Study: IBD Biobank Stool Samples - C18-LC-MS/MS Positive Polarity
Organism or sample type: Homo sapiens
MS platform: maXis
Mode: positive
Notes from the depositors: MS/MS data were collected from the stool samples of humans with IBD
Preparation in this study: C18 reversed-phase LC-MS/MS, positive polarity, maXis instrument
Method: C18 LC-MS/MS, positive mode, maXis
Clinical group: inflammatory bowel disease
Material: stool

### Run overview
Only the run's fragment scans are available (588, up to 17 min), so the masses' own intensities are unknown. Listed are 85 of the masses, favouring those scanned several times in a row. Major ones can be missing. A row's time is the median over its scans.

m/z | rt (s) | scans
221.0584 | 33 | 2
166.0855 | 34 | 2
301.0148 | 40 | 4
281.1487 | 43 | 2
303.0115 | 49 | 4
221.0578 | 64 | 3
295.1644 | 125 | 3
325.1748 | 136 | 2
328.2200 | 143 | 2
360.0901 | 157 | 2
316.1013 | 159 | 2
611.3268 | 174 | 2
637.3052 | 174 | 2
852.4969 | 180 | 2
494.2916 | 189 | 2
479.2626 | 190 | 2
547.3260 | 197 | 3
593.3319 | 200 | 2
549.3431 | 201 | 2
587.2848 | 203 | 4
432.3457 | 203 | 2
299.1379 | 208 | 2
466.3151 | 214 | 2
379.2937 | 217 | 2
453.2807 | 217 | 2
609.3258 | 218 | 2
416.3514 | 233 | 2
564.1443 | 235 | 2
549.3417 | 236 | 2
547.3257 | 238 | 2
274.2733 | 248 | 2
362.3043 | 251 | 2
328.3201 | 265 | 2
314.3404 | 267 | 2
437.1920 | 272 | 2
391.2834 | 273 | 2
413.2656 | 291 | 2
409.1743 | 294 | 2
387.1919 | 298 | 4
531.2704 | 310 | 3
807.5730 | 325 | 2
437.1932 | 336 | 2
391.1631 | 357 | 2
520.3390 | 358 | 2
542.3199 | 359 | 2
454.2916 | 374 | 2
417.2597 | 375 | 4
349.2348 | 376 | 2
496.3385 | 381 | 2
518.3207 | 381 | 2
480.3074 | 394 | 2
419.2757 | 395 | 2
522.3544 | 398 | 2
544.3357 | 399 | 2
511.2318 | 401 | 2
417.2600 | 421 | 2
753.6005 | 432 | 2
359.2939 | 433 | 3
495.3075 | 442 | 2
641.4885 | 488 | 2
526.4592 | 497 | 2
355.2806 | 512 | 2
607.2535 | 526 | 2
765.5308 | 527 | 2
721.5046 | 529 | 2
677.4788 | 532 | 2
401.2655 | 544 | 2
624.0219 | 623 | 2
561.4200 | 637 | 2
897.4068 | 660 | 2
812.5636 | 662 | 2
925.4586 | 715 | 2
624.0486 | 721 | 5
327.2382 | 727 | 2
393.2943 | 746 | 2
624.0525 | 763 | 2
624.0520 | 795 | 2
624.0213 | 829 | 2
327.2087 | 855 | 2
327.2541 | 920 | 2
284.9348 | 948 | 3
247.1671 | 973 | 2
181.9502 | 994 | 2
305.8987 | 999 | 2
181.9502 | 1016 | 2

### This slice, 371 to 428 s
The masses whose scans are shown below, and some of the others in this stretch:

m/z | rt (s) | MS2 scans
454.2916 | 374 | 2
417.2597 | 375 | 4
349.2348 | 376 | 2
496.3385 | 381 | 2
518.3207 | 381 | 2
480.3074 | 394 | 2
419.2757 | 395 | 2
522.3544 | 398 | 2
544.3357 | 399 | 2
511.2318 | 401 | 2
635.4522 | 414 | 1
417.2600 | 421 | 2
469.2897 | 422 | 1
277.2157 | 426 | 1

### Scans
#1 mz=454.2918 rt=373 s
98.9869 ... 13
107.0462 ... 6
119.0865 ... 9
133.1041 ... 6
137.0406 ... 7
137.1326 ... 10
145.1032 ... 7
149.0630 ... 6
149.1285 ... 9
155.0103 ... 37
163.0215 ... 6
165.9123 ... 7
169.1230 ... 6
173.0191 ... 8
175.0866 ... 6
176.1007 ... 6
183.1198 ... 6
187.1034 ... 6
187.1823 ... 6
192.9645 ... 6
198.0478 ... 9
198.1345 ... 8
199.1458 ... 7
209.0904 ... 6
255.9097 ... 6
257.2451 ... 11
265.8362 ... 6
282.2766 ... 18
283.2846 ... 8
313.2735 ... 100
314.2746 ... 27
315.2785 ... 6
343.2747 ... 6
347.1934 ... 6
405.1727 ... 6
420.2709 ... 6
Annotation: LPE 16:0, C21H44NO7P, [M+H]+; lysophosphatidylethanolamine by its class-specific fragments.
Peak assignments:
- 313.2735 = C19H37O3+ loss of C2H8NO4P
- 155.0103 = C3H8O5P+
- 137.1326 = C10H17+

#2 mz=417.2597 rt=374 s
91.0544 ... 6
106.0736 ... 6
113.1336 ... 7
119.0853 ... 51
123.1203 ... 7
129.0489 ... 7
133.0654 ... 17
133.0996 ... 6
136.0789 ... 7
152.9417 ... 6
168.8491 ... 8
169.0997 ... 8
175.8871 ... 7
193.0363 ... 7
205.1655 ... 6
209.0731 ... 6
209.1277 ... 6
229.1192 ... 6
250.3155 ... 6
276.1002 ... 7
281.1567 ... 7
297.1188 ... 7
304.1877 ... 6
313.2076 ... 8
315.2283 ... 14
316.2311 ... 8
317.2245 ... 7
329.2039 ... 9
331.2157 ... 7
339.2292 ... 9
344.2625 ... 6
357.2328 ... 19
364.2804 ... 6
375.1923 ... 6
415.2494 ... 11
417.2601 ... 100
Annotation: Best ion formula, uncertain: C23H38NaO5+.

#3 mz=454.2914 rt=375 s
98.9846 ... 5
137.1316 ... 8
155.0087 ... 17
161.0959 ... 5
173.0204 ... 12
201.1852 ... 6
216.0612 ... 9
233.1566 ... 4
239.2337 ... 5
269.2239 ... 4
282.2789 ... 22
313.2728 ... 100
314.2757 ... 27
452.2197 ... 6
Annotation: lysophosphatidylethanolamine; LPE 16:0; C21H44NO7P; [M+H]+.
Peak assignments:
- 313.2728 = C19H37O3+ loss of C2H8NO4P
- 282.2789 = C18H36NO+ loss of C3H9O6P
- 173.0204 = C3H10O6P+
- 161.0959 = C11H13O+
- 137.1316 = C10H17+
- 98.9846 = H4O4P+

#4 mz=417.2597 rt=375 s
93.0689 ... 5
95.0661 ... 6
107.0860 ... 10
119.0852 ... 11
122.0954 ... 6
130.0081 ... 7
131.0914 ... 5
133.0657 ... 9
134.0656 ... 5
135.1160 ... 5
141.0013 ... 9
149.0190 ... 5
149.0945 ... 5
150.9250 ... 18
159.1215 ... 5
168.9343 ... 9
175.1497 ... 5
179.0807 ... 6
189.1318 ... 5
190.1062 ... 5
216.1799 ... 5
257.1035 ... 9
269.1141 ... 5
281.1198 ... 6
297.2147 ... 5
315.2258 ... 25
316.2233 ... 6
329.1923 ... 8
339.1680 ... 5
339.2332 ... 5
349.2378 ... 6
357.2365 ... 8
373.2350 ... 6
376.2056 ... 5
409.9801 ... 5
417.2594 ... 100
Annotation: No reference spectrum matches. No confident formula. Small ions: 135.1160 C10H15+, 119.0852 C9H11+.

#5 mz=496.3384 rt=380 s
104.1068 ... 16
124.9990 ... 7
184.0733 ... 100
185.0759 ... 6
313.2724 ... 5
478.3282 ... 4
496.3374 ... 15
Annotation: Lipid: LPC 16:0 (C24H50NO7P, [M+H]+).
Peak assignments:
- 496.3374 = C24H51NO7P+ precursor
- 478.3282 = C24H49NO6P+ loss of H2O
- 313.2724 = C19H37O3+ loss of C5H14NO4P
- 184.0733 = C5H15NO4P+
- 124.9990 = C2H6O4P+
- 104.1068 = C5H14NO+

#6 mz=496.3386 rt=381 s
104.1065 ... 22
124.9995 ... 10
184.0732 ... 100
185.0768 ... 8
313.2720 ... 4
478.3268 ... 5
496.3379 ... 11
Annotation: [M+H]+ of LPC 16:0, C24H50NO7P (rule-based lipid annotation). The spectrum gives chain length, not branching or attachment site.
Peak assignments:
- 496.3379 = C24H51NO7P+ precursor
- 478.3268 = C24H49NO6P+ loss of H2O
- 313.2720 = C19H37O3+ loss of C5H14NO4P
- 184.0732 = C5H15NO4P+
- 124.9995 = C2H6O4P+
- 104.1065 = C5H14NO+

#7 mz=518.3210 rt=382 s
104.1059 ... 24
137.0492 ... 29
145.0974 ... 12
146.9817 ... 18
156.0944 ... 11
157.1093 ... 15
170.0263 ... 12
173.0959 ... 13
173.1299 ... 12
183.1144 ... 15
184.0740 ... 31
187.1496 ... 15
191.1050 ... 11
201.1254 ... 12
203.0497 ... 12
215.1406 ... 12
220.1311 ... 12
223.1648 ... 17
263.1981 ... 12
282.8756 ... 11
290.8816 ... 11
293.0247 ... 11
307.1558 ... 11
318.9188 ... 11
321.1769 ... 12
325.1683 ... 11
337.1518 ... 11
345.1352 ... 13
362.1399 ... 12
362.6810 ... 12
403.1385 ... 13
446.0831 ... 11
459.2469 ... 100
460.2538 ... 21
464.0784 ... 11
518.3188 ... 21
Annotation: Comes out with scan 5, and the two masses fit one molecule, C24H50NO7P, as [M+H]+ there and [M+Na]+ here. The ion is then C24H50NNaO7P+.

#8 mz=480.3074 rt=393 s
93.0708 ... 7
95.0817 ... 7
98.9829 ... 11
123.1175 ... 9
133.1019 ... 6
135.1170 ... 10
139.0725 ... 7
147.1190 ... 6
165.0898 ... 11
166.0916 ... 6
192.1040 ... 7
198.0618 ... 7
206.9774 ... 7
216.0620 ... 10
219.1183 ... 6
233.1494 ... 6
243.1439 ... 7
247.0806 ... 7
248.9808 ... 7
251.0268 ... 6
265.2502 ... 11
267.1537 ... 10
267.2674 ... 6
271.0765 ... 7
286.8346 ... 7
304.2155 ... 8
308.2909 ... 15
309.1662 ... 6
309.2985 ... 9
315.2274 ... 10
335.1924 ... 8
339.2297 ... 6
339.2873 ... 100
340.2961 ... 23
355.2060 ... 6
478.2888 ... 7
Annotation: Fragments are those of a lysophosphatidylethanolamine. Mass fits LPE 18:1, C23H46NO7P, as [M+H]+.
Peak assignments:
- 339.2873 = C21H39O3+ loss of C2H8NO4P
- 267.2674 = C18H35O+
- 216.0620 = C5H15NO6P+
- 165.0898 = C10H13O2+
- 135.1170 = C10H15+
- 98.9829 = H4O4P+

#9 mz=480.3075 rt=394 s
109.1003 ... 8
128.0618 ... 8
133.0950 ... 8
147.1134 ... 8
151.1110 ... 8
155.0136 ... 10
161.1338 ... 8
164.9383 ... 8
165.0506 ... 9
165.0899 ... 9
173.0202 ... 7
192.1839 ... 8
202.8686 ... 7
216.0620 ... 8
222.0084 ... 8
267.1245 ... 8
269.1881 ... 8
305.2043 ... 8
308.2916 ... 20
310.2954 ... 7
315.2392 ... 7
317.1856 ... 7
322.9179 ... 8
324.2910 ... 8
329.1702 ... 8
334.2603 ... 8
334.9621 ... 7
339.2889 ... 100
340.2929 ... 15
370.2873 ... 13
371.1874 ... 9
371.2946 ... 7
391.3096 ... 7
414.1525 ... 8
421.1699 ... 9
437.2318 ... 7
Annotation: LPE 18:1, C23H46NO7P, [M+H]+; lysophosphatidylethanolamine by its class-specific fragments.
Peak assignments:
- 339.2889 = C21H39O3+ loss of C2H8NO4P
- 329.1702 = C13H30O7P+ loss of C10H17N
- 317.1856 = C16H30O4P+ loss of C7H17NO3
- 216.0620 = C5H15NO6P+
- 173.0202 = C3H10O6P+
- 165.0899 = C10H13O2+
- 151.1110 = C10H15O+
- 109.1003 = C8H13+

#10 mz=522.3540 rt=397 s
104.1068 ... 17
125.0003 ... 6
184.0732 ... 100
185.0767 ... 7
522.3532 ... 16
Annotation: Lipid: LPC 18:1 (C26H52NO7P, [M+H]+).
Peak assignments:
- 522.3532 = C26H53NO7P+ precursor
- 184.0732 = C5H15NO4P+
- 125.0003 = C2H6O4P+
- 104.1068 = C5H14NO+

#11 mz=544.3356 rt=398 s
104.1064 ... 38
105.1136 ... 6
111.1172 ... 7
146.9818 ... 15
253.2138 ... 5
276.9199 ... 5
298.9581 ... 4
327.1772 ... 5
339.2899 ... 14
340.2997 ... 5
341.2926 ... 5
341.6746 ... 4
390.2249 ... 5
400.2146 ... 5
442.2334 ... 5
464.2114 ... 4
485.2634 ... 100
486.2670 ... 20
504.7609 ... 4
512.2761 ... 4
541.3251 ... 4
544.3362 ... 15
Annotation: Appears at about the same time as scan 10, and together they fit one molecule, C26H52NO7P, as [M+H]+ there and [M+Na]+ here. So this ion is probably C26H52NNaO7P+.
Peak assignments:
- 544.3362 = C26H52NNaO7P+ precursor
- 485.2634 = C23H43NaO7P+ loss of C3H9N
- 340.2997 = C24H38N+
- 339.2899 = C24H37N+•
- 253.2138 = C14H30NaO2+
- 146.9818 = C2H5NaO4P+
- 111.1172 = C8H15+
- 104.1064 = C5H14NO+

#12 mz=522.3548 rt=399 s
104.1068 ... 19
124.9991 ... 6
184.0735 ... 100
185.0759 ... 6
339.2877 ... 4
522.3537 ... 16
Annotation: Lipid: LPC 18:1 (C26H52NO7P, [M+H]+). Double-bond position and branching are not determined.
Peak assignments:
- 522.3537 = C26H53NO7P+ precursor
- 339.2877 = C21H39O3+ loss of C5H14NO4P
- 184.0735 = C5H15NO4P+
- 124.9991 = C2H6O4P+
- 104.1068 = C5H14NO+

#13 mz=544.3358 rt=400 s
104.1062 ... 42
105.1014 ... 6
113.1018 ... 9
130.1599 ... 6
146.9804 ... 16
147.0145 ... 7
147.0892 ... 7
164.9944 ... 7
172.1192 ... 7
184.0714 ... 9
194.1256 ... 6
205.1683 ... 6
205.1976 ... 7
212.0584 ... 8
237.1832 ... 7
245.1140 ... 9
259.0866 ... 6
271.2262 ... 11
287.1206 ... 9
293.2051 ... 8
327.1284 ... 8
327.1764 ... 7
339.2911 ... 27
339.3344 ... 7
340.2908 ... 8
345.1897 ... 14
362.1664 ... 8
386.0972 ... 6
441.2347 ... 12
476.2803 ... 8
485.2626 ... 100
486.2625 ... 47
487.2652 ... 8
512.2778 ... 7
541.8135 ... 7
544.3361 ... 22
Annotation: Comes out with scan 10, and together they fit one molecule, C26H52NO7P, as [M+H]+ there and [M+Na]+ here. Likely the lipid LPC 18:1 (C26H52NO7P, [M+Na]+).
Peak assignments:
- 544.3361 = C26H52NNaO7P+ precursor
- 485.2626 = C23H43NaO7P+ loss of C3H9N
- 441.2347 = C21H39NaO6P+ loss of C5H13NO
- 339.2911 = C24H37N+•
- 271.2262 = C16H31O3+
- 237.1832 = C15H25O2+
- 146.9804 = C2H5NaO4P+
- 104.1062 = C5H14NO+

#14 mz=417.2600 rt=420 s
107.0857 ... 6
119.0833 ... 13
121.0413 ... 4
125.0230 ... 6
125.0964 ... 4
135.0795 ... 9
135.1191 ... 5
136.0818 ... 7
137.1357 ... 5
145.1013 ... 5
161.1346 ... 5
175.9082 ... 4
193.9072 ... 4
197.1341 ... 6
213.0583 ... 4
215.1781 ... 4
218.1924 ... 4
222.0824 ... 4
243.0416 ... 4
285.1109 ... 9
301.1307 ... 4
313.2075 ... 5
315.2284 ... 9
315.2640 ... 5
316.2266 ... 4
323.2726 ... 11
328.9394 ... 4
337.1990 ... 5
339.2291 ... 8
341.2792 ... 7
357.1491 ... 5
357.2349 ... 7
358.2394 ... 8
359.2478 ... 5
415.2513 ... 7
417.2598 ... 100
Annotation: Best ion formula, uncertain: C23H38NaO5+.

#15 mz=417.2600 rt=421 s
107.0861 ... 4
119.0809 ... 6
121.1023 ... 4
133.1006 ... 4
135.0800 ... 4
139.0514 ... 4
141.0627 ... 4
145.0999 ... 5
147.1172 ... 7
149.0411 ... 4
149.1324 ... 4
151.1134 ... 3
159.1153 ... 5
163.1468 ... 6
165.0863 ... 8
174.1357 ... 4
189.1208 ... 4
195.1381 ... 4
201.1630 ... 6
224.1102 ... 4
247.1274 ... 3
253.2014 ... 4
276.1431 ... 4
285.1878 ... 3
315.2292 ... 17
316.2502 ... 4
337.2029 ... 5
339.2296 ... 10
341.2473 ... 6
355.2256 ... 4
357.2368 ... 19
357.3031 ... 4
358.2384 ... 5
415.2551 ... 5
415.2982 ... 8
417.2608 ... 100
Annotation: Best ion formula, uncertain: C23H38NaO5+.

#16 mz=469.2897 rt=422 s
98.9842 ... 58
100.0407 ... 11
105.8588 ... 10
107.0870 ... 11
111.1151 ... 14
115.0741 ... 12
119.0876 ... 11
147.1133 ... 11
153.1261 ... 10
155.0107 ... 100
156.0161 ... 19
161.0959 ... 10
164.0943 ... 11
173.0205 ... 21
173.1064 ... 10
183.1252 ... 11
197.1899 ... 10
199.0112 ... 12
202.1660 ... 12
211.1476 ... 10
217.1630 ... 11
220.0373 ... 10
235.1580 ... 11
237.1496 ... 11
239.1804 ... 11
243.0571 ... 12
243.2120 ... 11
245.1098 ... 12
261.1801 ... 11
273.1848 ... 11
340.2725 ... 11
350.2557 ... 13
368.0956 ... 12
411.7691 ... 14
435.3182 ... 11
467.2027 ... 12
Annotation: Best ion formula, uncertain: C22H46O8P+. A better scan would help confirm this.

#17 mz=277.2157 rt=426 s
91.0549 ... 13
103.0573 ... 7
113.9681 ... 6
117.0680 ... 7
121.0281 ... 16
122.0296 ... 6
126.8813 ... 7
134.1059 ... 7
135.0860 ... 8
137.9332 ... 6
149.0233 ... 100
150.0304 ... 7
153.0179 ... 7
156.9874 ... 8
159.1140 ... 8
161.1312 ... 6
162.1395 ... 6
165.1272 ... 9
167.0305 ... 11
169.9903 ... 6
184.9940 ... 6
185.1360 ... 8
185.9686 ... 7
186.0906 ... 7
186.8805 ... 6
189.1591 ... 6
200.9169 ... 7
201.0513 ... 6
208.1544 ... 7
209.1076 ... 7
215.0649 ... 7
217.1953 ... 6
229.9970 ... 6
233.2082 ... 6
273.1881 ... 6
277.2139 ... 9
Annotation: Best ion formula, uncertain: C18H29O2+. Much of the strong signal is not assigned to this ion.

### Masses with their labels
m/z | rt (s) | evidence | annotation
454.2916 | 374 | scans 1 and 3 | LPE 16:0, C21H44NO7P [M+H]+
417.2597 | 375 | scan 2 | tentatively C23H38NaO5+
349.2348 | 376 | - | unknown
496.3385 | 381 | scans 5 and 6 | LPC 16:0, C24H50NO7P [M+H]+
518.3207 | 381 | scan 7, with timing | probably [M+Na]+ of the molecule that gives 496.3385 (LPC 16:0)
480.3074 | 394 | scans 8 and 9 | LPE 18:1, C23H46NO7P [M+H]+
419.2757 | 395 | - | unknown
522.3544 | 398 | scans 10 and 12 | LPC 18:1, C26H52NO7P [M+H]+
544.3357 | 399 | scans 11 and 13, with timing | probably [M+Na]+ of the molecule that gives 522.3544 (LPC 18:1)
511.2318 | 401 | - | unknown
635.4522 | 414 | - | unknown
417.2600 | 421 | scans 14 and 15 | tentatively C23H38NaO5+
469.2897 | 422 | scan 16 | tentatively C22H46O8P+
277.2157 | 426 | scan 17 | tentatively C18H29O2+ (the spectrum may be mixed)

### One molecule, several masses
- At 381 s, 2 masses probably come from one molecule, LPC 16:0 (C24H50NO7P): 496.3385 [M+H]+ and 518.3207 [M+Na]+.
- At 398 s, 2 masses probably come from one molecule, LPC 18:1 (C26H52NO7P): 522.3544 [M+H]+ and 544.3357 [M+Na]+.